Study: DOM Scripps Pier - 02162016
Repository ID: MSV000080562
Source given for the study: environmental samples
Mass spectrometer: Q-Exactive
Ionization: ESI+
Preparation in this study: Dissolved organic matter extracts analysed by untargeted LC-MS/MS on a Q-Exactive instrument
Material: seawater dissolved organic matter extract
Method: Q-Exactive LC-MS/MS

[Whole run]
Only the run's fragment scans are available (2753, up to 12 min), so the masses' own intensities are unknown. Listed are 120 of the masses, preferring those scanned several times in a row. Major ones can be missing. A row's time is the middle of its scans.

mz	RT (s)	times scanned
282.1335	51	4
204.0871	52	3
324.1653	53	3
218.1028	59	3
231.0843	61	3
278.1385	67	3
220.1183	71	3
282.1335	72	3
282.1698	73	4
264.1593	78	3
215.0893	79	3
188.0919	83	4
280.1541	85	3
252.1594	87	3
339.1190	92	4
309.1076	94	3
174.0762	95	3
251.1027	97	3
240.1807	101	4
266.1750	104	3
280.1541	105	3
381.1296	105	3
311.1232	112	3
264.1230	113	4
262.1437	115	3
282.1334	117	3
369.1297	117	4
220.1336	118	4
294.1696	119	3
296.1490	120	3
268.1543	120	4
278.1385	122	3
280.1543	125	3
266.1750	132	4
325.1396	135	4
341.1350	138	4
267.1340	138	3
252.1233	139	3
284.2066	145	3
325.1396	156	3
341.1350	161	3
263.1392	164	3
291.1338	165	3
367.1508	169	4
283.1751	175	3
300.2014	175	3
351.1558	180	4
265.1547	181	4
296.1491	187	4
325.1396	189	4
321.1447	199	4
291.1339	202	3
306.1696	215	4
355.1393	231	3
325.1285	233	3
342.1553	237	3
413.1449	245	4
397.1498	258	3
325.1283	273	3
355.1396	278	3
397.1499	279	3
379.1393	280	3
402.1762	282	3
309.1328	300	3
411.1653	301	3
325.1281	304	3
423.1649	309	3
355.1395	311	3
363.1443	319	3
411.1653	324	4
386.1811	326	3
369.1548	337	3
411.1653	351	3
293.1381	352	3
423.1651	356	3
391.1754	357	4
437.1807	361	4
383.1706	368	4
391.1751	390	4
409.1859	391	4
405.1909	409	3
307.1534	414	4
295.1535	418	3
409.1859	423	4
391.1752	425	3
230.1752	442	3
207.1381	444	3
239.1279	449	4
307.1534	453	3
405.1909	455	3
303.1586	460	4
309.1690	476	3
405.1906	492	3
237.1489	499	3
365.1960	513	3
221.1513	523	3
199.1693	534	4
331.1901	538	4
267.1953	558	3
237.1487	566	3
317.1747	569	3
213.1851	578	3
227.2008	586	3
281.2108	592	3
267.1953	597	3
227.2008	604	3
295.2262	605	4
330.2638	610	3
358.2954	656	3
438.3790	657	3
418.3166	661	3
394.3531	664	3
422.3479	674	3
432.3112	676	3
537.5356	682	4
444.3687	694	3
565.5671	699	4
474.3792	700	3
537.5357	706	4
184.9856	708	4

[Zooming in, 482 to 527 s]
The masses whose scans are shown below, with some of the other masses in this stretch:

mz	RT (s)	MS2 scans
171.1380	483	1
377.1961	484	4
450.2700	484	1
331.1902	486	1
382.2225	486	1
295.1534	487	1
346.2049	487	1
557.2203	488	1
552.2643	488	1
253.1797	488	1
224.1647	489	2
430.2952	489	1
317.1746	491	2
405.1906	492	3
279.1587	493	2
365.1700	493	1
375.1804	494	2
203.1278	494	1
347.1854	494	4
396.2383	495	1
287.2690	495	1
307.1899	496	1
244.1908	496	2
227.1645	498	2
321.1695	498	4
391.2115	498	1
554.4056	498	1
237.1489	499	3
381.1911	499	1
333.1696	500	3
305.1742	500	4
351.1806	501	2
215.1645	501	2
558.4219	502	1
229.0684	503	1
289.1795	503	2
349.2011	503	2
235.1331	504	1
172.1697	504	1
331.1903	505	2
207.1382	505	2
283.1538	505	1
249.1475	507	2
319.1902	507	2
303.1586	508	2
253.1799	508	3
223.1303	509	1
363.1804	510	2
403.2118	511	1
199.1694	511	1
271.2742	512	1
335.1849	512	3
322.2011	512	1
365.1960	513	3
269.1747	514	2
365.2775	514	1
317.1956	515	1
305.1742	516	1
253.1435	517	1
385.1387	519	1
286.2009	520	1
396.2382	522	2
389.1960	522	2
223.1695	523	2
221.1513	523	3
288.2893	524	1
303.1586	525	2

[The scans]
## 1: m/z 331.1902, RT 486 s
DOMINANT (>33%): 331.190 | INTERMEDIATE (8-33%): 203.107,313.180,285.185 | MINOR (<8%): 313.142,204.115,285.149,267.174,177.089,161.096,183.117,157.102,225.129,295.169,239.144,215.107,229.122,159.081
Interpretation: Composition C20H27O4+; not identified further.
Annotated peaks:
  m/z 331.190 precursor
  m/z 313.180 C20H25O3+
  m/z 295.169 C20H23O2+
  m/z 285.185 C19H25O2+
  m/z 285.149 C18H21O3+
  m/z 267.174 C19H23O+
  m/z 239.144 C17H19O+
  m/z 229.122 C15H17O2+
  m/z 225.129 C16H17O+
  m/z 215.107 C14H15O2+
  m/z 204.115 C13H16O2+•
  m/z 203.107 C13H15O2+
  m/z 183.117 C14H15+
  m/z 161.096 C11H13O+
  m/z 159.081 C11H11O+
  m/z 157.102 C12H13+

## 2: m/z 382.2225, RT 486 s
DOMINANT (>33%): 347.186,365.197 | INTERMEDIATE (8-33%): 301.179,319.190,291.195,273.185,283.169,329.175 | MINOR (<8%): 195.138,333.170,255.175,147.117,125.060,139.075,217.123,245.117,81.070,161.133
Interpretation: Likely formula C20H28O6 ([M+NH4]+, ion C20H32NO6+).
Annotated peaks:
  m/z 365.197 C20H29O6+
  m/z 347.186 C20H27O5+
  m/z 333.170 C19H25O5+
  m/z 329.175 C20H25O4+
  m/z 319.190 C19H27O4+
  m/z 301.179 C19H25O3+
  m/z 283.169 C19H23O2+
  m/z 273.185 C18H25O2+
  m/z 255.175 C18H23O+
  m/z 217.123 C14H17O2+
  m/z 195.138 C12H19O2+
  m/z 161.133 C12H17+
  m/z 147.117 C11H15+
  m/z 139.075 C8H11O2+
  m/z 125.060 C7H9O2+
  m/z 81.070 C6H9+

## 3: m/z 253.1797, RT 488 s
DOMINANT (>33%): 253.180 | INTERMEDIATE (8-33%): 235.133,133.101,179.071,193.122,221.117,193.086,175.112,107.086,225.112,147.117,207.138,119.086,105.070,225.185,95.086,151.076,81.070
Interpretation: Composition C15H25O3+; not identified further.
Annotated peaks:
  m/z 253.180 precursor
  m/z 225.185 C14H25O2+
  m/z 207.138 C13H19O2+
  m/z 193.122 C12H17O2+
  m/z 175.112 C12H15O+
  m/z 151.076 C9H11O2+
  m/z 147.117 C11H15+
  m/z 133.101 C10H13+
  m/z 119.086 C9H11+
  m/z 107.086 C8H11+
  m/z 105.070 C8H9+
  m/z 95.086 C7H11+
  m/z 81.070 C6H9+

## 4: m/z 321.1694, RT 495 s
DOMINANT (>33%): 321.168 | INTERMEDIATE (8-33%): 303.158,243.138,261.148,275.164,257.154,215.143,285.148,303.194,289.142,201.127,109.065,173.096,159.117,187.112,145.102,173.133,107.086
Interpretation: Losses from the precursor: 2 H2O to 285.148, CH2O2 to 275.164, C2H4O2 to 261.148, CH2O2 + H2O to 257.154. Low-mass fragments fit 173.133 C13H17+, 159.117 C12H15+, 145.102 C11H13+, 109.065 C7H9O+, 107.086 C8H11+. No formula scored well. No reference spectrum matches.

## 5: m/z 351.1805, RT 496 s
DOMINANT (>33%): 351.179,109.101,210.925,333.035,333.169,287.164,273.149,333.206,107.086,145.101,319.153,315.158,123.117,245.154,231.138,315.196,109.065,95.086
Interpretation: Likely formula C19H26O6 ([M+H]+, ion C19H27O6+).
Annotated peaks:
  m/z 351.179 precursor
  m/z 333.169 C19H25O5+
  m/z 319.153 C18H23O5+
  m/z 287.164 C18H23O3+
  m/z 273.149 C17H21O3+
  m/z 245.154 C16H21O2+
  m/z 231.138 C15H19O2+
  m/z 145.101 C11H13+
  m/z 123.117 C9H15+
  m/z 109.101 C8H13+
  m/z 109.065 C7H9O+
  m/z 107.086 C8H11+
  m/z 95.086 C7H11+

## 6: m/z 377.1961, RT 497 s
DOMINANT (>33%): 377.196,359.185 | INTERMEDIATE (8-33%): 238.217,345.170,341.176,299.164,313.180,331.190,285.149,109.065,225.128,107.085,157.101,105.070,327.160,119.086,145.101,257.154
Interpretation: Likely formula C21H28O6 ([M+H]+, ion C21H29O6+).
Annotated peaks:
  m/z 377.196 precursor
  m/z 359.185 C21H27O5+
  m/z 345.170 C20H25O5+
  m/z 341.176 C21H25O4+
  m/z 331.190 C20H27O4+
  m/z 327.160 C20H23O4+
  m/z 313.180 C20H25O3+
  m/z 299.164 C19H23O3+
  m/z 285.149 C18H21O3+
  m/z 257.154 C17H21O2+
  m/z 225.128 C16H17O+
  m/z 157.101 C12H13+
  m/z 145.101 C11H13+
  m/z 119.086 C9H11+
  m/z 109.065 C7H9O+
  m/z 107.085 C8H11+
  m/z 105.070 C8H9+
Ranked candidates for C21H28O6 [M+H]+:
  picrasin B, COC1=C(C)C2CC(=O)OC3CC4C(C)CC(O)C(=O)C4(C)C(C1=O)C32C: 0.17
  other: 0.83

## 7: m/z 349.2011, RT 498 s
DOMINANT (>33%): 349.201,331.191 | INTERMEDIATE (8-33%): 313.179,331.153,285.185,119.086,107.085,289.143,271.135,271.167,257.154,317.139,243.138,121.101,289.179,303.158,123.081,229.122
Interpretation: Likely formula C20H28O5 ([M+H]+, ion C20H29O5+).
Annotated peaks:
  m/z 349.201 precursor
  m/z 331.191 C20H27O4+
  m/z 313.179 C20H25O3+
  m/z 303.158 C18H23O4+
  m/z 289.179 C18H25O3+
  m/z 289.143 C17H21O4+
  m/z 285.185 C19H25O2+
  m/z 257.154 C17H21O2+
  m/z 243.138 C16H19O2+
  m/z 229.122 C15H17O2+
  m/z 123.081 C8H11O+
  m/z 121.101 C9H13+
  m/z 119.086 C9H11+
  m/z 107.085 C8H11+

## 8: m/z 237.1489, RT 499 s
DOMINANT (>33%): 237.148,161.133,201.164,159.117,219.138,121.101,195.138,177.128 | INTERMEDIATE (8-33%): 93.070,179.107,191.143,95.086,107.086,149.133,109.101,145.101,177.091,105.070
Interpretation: Likely formula C14H20O3 ([M+H]+, ion C14H21O3+).
Annotated peaks:
  m/z 237.148 precursor
  m/z 219.138 C14H19O2+
  m/z 195.138 C12H19O2+
  m/z 191.143 C13H19O+
  m/z 179.107 C11H15O2+
  m/z 177.128 C12H17O+
  m/z 177.091 C11H13O2+
  m/z 161.133 C12H17+
  m/z 159.117 C12H15+
  m/z 149.133 C11H17+
  m/z 145.101 C11H13+
  m/z 121.101 C9H13+
  m/z 109.101 C8H13+
  m/z 107.086 C8H11+
  m/z 105.070 C8H9+
  m/z 95.086 C7H11+
  m/z 93.070 C7H9+

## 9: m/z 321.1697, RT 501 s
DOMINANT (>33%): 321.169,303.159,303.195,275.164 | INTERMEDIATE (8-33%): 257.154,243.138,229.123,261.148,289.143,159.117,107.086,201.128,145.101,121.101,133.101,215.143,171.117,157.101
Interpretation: Likely formula C18H24O5 ([M+H]+, ion C18H25O5+).
Annotated peaks:
  m/z 321.169 precursor
  m/z 303.159 C18H23O4+
  m/z 289.143 C17H21O4+
  m/z 275.164 C17H23O3+
  m/z 257.154 C17H21O2+
  m/z 243.138 C16H19O2+
  m/z 229.123 C15H17O2+
  m/z 215.143 C15H19O+
  m/z 201.128 C14H17O+
  m/z 171.117 C13H15+
  m/z 159.117 C12H15+
  m/z 157.101 C12H13+
  m/z 145.101 C11H13+
  m/z 133.101 C10H13+
  m/z 121.101 C9H13+
  m/z 107.086 C8H11+

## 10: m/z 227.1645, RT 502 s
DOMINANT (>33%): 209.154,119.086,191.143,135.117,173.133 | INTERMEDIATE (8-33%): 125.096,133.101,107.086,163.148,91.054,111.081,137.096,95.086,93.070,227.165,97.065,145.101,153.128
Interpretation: Composition C13H23O3+; not identified further.
Annotated peaks:
  m/z 227.165 precursor
  m/z 209.154 C13H21O2+
  m/z 191.143 C13H19O+
  m/z 173.133 C13H17+
  m/z 163.148 C12H19+
  m/z 153.128 C10H17O+
  m/z 145.101 C11H13+
  m/z 137.096 C9H13O+
  m/z 135.117 C10H15+
  m/z 133.101 C10H13+
  m/z 125.096 C8H13O+
  m/z 119.086 C9H11+
  m/z 111.081 C7H11O+
  m/z 107.086 C8H11+
  m/z 97.065 C6H9O+
  m/z 95.086 C7H11+
  m/z 93.070 C7H9+
  m/z 91.054 C7H7+

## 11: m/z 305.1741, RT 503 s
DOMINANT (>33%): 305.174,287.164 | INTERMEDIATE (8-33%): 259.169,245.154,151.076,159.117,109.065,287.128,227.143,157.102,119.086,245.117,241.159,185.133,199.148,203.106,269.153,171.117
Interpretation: Composition C18H25O4+; not identified further.
Annotated peaks:
  m/z 305.174 precursor
  m/z 287.164 C18H23O3+
  m/z 269.153 C18H21O2+
  m/z 259.169 C17H23O2+
  m/z 245.154 C16H21O2+
  m/z 245.117 C15H17O3+
  m/z 241.159 C17H21O+
  m/z 227.143 C16H19O+
  m/z 203.106 C13H15O2+
  m/z 199.148 C15H19+
  m/z 185.133 C14H17+
  m/z 171.117 C13H15+
  m/z 159.117 C12H15+
  m/z 157.102 C12H13+
  m/z 151.076 C9H11O2+
  m/z 119.086 C9H11+
  m/z 109.065 C7H9O+

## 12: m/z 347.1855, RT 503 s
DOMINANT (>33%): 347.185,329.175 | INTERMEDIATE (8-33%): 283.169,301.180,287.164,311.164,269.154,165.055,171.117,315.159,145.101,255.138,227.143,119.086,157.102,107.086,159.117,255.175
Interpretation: Composition C20H27O5+; not identified further.
Annotated peaks:
  m/z 347.185 precursor
  m/z 329.175 C20H25O4+
  m/z 315.159 C19H23O4+
  m/z 311.164 C20H23O3+
  m/z 301.180 C19H25O3+
  m/z 287.164 C18H23O3+
  m/z 283.169 C19H23O2+
  m/z 269.154 C18H21O2+
  m/z 255.175 C18H23O+
  m/z 255.138 C17H19O2+
  m/z 227.143 C16H19O+
  m/z 171.117 C13H15+
  m/z 165.055 C9H9O3+
  m/z 159.117 C12H15+
  m/z 157.102 C12H13+
  m/z 145.101 C11H13+
  m/z 119.086 C9H11+
  m/z 107.086 C8H11+

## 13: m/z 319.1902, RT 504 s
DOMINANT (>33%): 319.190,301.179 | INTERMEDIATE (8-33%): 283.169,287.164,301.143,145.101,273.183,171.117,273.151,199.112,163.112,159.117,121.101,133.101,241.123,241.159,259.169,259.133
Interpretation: Composition C19H27O4+; not identified further.
Annotated peaks:
  m/z 319.190 precursor
  m/z 301.179 C19H25O3+
  m/z 287.164 C18H23O3+
  m/z 283.169 C19H23O2+
  m/z 259.169 C17H23O2+
  m/z 259.133 C16H19O3+
  m/z 241.159 C17H21O+
  m/z 241.123 C16H17O2+
  m/z 199.112 C14H15O+
  m/z 171.117 C13H15+
  m/z 163.112 C11H15O+
  m/z 159.117 C12H15+
  m/z 145.101 C11H13+
  m/z 133.101 C10H13+
  m/z 121.101 C9H13+

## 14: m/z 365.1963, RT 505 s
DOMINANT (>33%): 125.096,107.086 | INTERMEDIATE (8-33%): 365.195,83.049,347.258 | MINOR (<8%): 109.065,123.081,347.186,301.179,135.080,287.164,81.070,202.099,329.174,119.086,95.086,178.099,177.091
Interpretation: Likely formula C20H28O6 ([M+H]+, ion C20H29O6+).
Annotated peaks:
  m/z 365.195 precursor
  m/z 347.186 C20H27O5+
  m/z 329.174 C20H25O4+
  m/z 301.179 C19H25O3+
  m/z 287.164 C18H23O3+
  m/z 177.091 C11H13O2+
  m/z 135.080 C9H11O+
  m/z 125.096 C8H13O+
  m/z 123.081 C8H11O+
  m/z 119.086 C9H11+
  m/z 109.065 C7H9O+
  m/z 107.086 C8H11+
  m/z 95.086 C7H11+
  m/z 83.049 C5H7O+
  m/z 81.070 C6H9+

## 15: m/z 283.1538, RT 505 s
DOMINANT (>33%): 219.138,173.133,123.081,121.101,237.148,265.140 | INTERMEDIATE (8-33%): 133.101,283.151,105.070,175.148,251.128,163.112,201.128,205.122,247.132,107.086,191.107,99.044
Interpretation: Composition C15H23O5+; not identified further.
Annotated peaks:
  m/z 251.128 C14H19O4+
  m/z 237.148 C14H21O3+
  m/z 219.138 C14H19O2+
  m/z 205.122 C13H17O2+
  m/z 201.128 C14H17O+
  m/z 191.107 C12H15O2+
  m/z 175.148 C13H19+
  m/z 173.133 C13H17+
  m/z 163.112 C11H15O+
  m/z 133.101 C10H13+
  m/z 123.081 C8H11O+
  m/z 121.101 C9H13+
  m/z 107.086 C8H11+
  m/z 105.070 C8H9+
  m/z 99.044 C5H7O2+

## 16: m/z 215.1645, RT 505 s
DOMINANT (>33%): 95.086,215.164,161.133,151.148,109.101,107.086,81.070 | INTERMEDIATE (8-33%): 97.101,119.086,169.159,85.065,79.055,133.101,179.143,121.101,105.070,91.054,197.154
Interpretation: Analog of 3-Hydroxydecanoic acid (CCCCCCCC(O)CC(=O)O); mass difference +26.0157, +C2H2. Formula C12H22O3, [M+H]+. Likely change: C2H2 more (two carbons and a double bond). The link is tentative.
Annotated peaks:
  m/z 215.164 precursor
  m/z 179.143 C12H19O+
  m/z 161.133 C12H17+
  m/z 133.101 C10H13+
  m/z 121.101 C9H13+
  m/z 119.086 C9H11+
  m/z 109.101 C8H13+
  m/z 107.086 C8H11+
  m/z 105.070 C8H9+
  m/z 97.101 C7H13+
  m/z 95.086 C7H11+
  m/z 91.054 C7H7+
  m/z 85.065 C5H9O+
  m/z 81.070 C6H9+
  m/z 79.055 C6H7+

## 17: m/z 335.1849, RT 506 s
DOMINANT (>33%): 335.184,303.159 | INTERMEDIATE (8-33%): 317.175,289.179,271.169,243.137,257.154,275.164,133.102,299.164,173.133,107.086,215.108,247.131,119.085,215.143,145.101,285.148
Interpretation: Composition C19H27O5+; not identified further.
Annotated peaks:
  m/z 335.184 precursor
  m/z 317.175 C19H25O4+
  m/z 303.159 C18H23O4+
  m/z 299.164 C19H23O3+
  m/z 289.179 C18H25O3+
  m/z 285.148 C18H21O3+
  m/z 275.164 C17H23O3+
  m/z 271.169 C18H23O2+
  m/z 257.154 C17H21O2+
  m/z 243.137 C16H19O2+
  m/z 215.143 C15H19O+
  m/z 215.108 C14H15O2+
  m/z 173.133 C13H17+
  m/z 145.101 C11H13+
  m/z 133.102 C10H13+
  m/z 119.085 C9H11+
  m/z 107.086 C8H11+

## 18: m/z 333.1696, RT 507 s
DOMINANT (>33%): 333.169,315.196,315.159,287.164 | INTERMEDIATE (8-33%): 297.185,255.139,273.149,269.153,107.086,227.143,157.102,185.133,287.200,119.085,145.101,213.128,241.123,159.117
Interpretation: Composition C19H25O5+; not identified further.
Annotated peaks:
  m/z 333.169 precursor
  m/z 315.159 C19H23O4+
  m/z 287.164 C18H23O3+
  m/z 273.149 C17H21O3+
  m/z 269.153 C18H21O2+
  m/z 255.139 C17H19O2+
  m/z 241.123 C16H17O2+
  m/z 227.143 C16H19O+
  m/z 213.128 C15H17O+
  m/z 185.133 C14H17+
  m/z 159.117 C12H15+
  m/z 157.102 C12H13+
  m/z 145.101 C11H13+
  m/z 119.085 C9H11+
  m/z 107.086 C8H11+

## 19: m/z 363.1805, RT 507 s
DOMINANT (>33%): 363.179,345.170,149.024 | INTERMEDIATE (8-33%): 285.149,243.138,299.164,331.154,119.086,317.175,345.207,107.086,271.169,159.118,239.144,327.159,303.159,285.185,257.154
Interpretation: Likely formula C20H26O6 ([M+H]+, ion C20H27O6+).
Annotated peaks:
  m/z 363.179 precursor
  m/z 345.170 C20H25O5+
  m/z 331.154 C19H23O5+
  m/z 327.159 C20H23O4+
  m/z 317.175 C19H25O4+
  m/z 303.159 C18H23O4+
  m/z 299.164 C19H23O3+
  m/z 285.185 C19H25O2+
  m/z 285.149 C18H21O3+
  m/z 271.169 C18H23O2+
  m/z 257.154 C17H21O2+
  m/z 243.138 C16H19O2+
  m/z 239.144 C17H19O+
  m/z 159.118 C12H15+
  m/z 149.024 C8H5O3+
  m/z 119.086 C9H11+
  m/z 107.086 C8H11+

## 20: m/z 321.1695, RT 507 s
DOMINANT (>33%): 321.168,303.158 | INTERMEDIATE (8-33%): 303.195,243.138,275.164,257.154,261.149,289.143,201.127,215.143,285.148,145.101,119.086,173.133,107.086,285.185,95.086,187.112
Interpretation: Likely formula C18H24O5 ([M+H]+, ion C18H25O5+).
Annotated peaks:
  m/z 321.168 precursor
  m/z 303.158 C18H23O4+
  m/z 289.143 C17H21O4+
  m/z 285.148 C18H21O3+
  m/z 275.164 C17H23O3+
  m/z 261.149 C16H21O3+
  m/z 257.154 C17H21O2+
  m/z 243.138 C16H19O2+
  m/z 215.143 C15H19O+
  m/z 201.127 C14H17O+
  m/z 187.112 C13H15O+
  m/z 173.133 C13H17+
  m/z 145.101 C11H13+
  m/z 119.086 C9H11+
  m/z 107.086 C8H11+
  m/z 95.086 C7H11+

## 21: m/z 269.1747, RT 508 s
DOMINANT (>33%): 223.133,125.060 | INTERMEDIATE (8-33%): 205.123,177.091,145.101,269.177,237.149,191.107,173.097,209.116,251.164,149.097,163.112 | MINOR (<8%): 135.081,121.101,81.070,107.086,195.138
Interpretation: Likely formula C15H24O4 ([M+H]+, ion C15H25O4+).
Annotated peaks:
  m/z 269.177 precursor
  m/z 251.164 C15H23O3+
  m/z 237.149 C14H21O3+
  m/z 223.133 C13H19O3+
  m/z 205.123 C13H17O2+
  m/z 195.138 C12H19O2+
  m/z 191.107 C12H15O2+
  m/z 173.097 C12H13O+
  m/z 163.112 C11H15O+
  m/z 149.097 C10H13O+
  m/z 145.101 C11H13+
  m/z 135.081 C9H11O+
  m/z 125.060 C7H9O2+
  m/z 121.101 C9H13+
  m/z 107.086 C8H11+
  m/z 81.070 C6H9+

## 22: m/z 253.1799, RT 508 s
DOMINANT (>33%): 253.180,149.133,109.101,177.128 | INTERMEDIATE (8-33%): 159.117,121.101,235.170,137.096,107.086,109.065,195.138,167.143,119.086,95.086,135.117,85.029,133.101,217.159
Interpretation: Likely formula C15H24O3 ([M+H]+, ion C15H25O3+).
Annotated peaks:
  m/z 253.180 precursor
  m/z 235.170 C15H23O2+
  m/z 217.159 C15H21O+
  m/z 195.138 C12H19O2+
  m/z 177.128 C12H17O+
  m/z 167.143 C11H19O+
  m/z 159.117 C12H15+
  m/z 149.133 C11H17+
  m/z 137.096 C9H13O+
  m/z 135.117 C10H15+
  m/z 133.101 C10H13+
  m/z 121.101 C9H13+
  m/z 119.086 C9H11+
  m/z 109.101 C8H13+
  m/z 109.065 C7H9O+
  m/z 107.086 C8H11+
  m/z 95.086 C7H11+
  m/z 85.029 C4H5O2+

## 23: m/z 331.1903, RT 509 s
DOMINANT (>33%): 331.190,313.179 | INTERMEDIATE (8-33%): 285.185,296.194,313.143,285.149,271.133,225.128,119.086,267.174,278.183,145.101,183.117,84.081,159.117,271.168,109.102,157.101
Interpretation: Comes out with scan 7, and together they fit one molecule, C20H28O5, as [M+H]+ there and [M+H-H2O]+ here. From this scan alone: Losses from the precursor: H2O to 313.179, CH2O2 to 285.185, C2H6O to 285.149, CH2O2 + H2O to 267.174. Low-mass fragments fit 159.117 C12H15+, 157.101 C12H13+, 145.101 C11H13+, 119.086 C9H11+, 109.102 C8H13+, 84.081 C5H10N+. Possible markers: 84.081 (lysine or pipecolate immonium). No formula scored well. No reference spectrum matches.

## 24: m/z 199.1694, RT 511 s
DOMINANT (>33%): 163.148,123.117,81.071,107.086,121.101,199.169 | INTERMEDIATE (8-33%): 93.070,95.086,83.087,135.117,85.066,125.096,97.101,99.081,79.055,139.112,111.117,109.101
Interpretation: Likely formula C12H22O2 ([M+H]+, ion C12H23O2+).
Annotated peaks:
  m/z 199.169 precursor
  m/z 163.148 C12H19+
  m/z 139.112 C9H15O+
  m/z 135.117 C10H15+
  m/z 125.096 C8H13O+
  m/z 123.117 C9H15+
  m/z 121.101 C9H13+
  m/z 111.117 C8H15+
  m/z 109.101 C8H13+
  m/z 107.086 C8H11+
  m/z 99.081 C6H11O+
  m/z 97.101 C7H13+
  m/z 95.086 C7H11+
  m/z 93.070 C7H9+
  m/z 85.066 C5H9O+

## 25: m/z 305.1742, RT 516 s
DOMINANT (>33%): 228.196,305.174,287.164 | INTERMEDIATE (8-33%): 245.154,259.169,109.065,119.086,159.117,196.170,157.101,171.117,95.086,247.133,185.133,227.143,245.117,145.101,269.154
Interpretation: Composition C18H25O4+; not identified further.
Annotated peaks:
  m/z 305.174 precursor
  m/z 287.164 C18H23O3+
  m/z 269.154 C18H21O2+
  m/z 259.169 C17H23O2+
  m/z 247.133 C15H19O3+
  m/z 245.154 C16H21O2+
  m/z 245.117 C15H17O3+
  m/z 227.143 C16H19O+
  m/z 185.133 C14H17+
  m/z 171.117 C13H15+
  m/z 159.117 C12H15+
  m/z 157.101 C12H13+
  m/z 145.101 C11H13+
  m/z 119.086 C9H11+
  m/z 109.065 C7H9O+
  m/z 95.086 C7H11+

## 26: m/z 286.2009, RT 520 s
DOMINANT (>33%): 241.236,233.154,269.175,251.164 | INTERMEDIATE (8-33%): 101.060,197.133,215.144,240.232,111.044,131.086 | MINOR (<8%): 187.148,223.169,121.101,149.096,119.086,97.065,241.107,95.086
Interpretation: Likely formula C15H24O4 ([M+NH4]+, ion C15H28NO4+).
Annotated peaks:
  m/z 269.175 C15H25O4+
  m/z 251.164 C15H23O3+
  m/z 233.154 C15H21O2+
  m/z 223.169 C14H23O2+
  m/z 215.144 C15H19O+
  m/z 197.133 C15H17+
  m/z 187.148 C14H19+
  m/z 149.096 C10H13O+
  m/z 131.086 C10H11+
  m/z 121.101 C9H13+
  m/z 119.086 C9H11+
  m/z 111.044 C6H7O2+
  m/z 101.060 C5H9O2+
  m/z 97.065 C6H9O+
  m/z 95.086 C7H11+

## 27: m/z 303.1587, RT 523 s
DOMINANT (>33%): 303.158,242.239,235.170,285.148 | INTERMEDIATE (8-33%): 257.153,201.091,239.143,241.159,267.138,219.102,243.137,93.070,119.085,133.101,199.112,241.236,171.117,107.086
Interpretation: Best ion formula, uncertain: C18H23O4+.
Annotated peaks:
  m/z 303.158 precursor
  m/z 285.148 C18H21O3+
  m/z 267.138 C18H19O2+
  m/z 257.153 C17H21O2+
  m/z 243.137 C16H19O2+
  m/z 241.159 C17H21O+
  m/z 239.143 C17H19O+
  m/z 219.102 C13H15O3+
  m/z 201.091 C13H13O2+
  m/z 199.112 C14H15O+
  m/z 171.117 C13H15+
  m/z 133.101 C10H13+
  m/z 119.085 C9H11+
  m/z 107.086 C8H11+
  m/z 93.070 C7H9+

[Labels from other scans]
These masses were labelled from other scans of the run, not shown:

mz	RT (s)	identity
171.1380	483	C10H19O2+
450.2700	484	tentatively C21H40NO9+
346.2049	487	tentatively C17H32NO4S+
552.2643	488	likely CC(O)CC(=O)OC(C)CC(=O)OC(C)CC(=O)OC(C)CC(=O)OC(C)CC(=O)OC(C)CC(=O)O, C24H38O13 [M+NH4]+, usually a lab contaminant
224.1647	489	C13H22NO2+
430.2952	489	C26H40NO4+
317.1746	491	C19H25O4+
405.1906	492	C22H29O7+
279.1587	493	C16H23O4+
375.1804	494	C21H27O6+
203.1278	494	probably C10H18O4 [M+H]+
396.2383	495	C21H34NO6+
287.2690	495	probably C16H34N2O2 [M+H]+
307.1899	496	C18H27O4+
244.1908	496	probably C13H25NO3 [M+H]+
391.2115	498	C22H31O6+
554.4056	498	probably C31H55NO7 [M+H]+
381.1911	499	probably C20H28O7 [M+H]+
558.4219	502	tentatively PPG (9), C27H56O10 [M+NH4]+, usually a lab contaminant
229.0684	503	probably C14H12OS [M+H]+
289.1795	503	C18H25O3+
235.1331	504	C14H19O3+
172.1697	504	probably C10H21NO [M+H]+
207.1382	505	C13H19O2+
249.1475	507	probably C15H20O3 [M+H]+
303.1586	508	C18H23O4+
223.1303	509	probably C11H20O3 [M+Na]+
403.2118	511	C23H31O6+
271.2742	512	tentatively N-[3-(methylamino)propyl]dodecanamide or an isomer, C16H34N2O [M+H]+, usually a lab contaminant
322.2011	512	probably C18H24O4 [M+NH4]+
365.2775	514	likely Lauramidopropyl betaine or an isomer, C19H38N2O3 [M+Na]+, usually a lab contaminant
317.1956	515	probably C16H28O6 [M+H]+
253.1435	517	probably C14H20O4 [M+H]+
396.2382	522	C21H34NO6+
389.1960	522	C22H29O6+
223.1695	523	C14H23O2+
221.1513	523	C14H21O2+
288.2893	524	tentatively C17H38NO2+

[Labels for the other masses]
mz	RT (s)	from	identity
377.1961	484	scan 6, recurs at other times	probably C21H28O6 [M+H]+ (perhaps background, or a peak's tail)
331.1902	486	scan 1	C20H27O4+
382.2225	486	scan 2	probably C20H28O6 [M+NH4]+
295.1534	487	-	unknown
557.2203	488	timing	probably [M+Na]+ of the molecule that gives 552.2643 (C24H38O13), usually a lab contaminant
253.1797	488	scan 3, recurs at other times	C15H25O3+ (perhaps background, or a peak's tail)
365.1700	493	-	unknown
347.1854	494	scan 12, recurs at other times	C20H27O5+ (perhaps background, or a peak's tail)
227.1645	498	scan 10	C13H23O3+
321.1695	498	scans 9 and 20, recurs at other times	probably C18H24O5 [M+H]+ (perhaps background, or a peak's tail)
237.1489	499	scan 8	probably C14H20O3 [M+H]+
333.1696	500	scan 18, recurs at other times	C19H25O5+ (perhaps background, or a peak's tail)
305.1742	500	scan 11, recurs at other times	C18H25O4+ (perhaps background, or a peak's tail)
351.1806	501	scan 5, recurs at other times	probably C19H26O6 [M+H]+ (perhaps background, or a peak's tail)
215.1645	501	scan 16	probably C12H22O3 [M+H]+
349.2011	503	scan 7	probably C20H28O5 [M+H]+
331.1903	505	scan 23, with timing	probably [M+H-H2O]+ of the molecule that gives 349.2011 (C20H28O5)
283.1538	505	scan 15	C15H23O5+
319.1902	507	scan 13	C19H27O4+
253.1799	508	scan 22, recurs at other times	probably C15H24O3 [M+H]+ (perhaps background, or a peak's tail)
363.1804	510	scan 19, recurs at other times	probably C20H26O6 [M+H]+ (perhaps background, or a peak's tail)
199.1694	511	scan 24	probably C12H22O2 [M+H]+
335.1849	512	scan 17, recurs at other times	C19H27O5+ (perhaps background, or a peak's tail)
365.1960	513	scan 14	probably C20H28O6 [M+H]+
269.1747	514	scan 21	probably C15H24O4 [M+H]+
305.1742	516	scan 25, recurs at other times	C18H25O4+ (perhaps background, or a peak's tail)
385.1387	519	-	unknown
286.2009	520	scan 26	probably C15H24O4 [M+NH4]+
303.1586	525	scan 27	tentatively C18H23O4+

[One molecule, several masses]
- At 488 s, 2 masses probably come from one molecule, likely CC(O)CC(=O)OC(C)CC(=O)OC(C)CC(=O)OC(C)CC(=O)OC(C)CC(=O)OC(C)CC(=O)O (C24H38O13), usually a lab contaminant: 552.2643 [M+NH4]+ and 557.2203 [M+Na]+.
- At 503 s, 2 masses probably come from one molecule, C20H28O5: 349.2011 [M+H]+ and 331.1903 [M+H-H2O]+.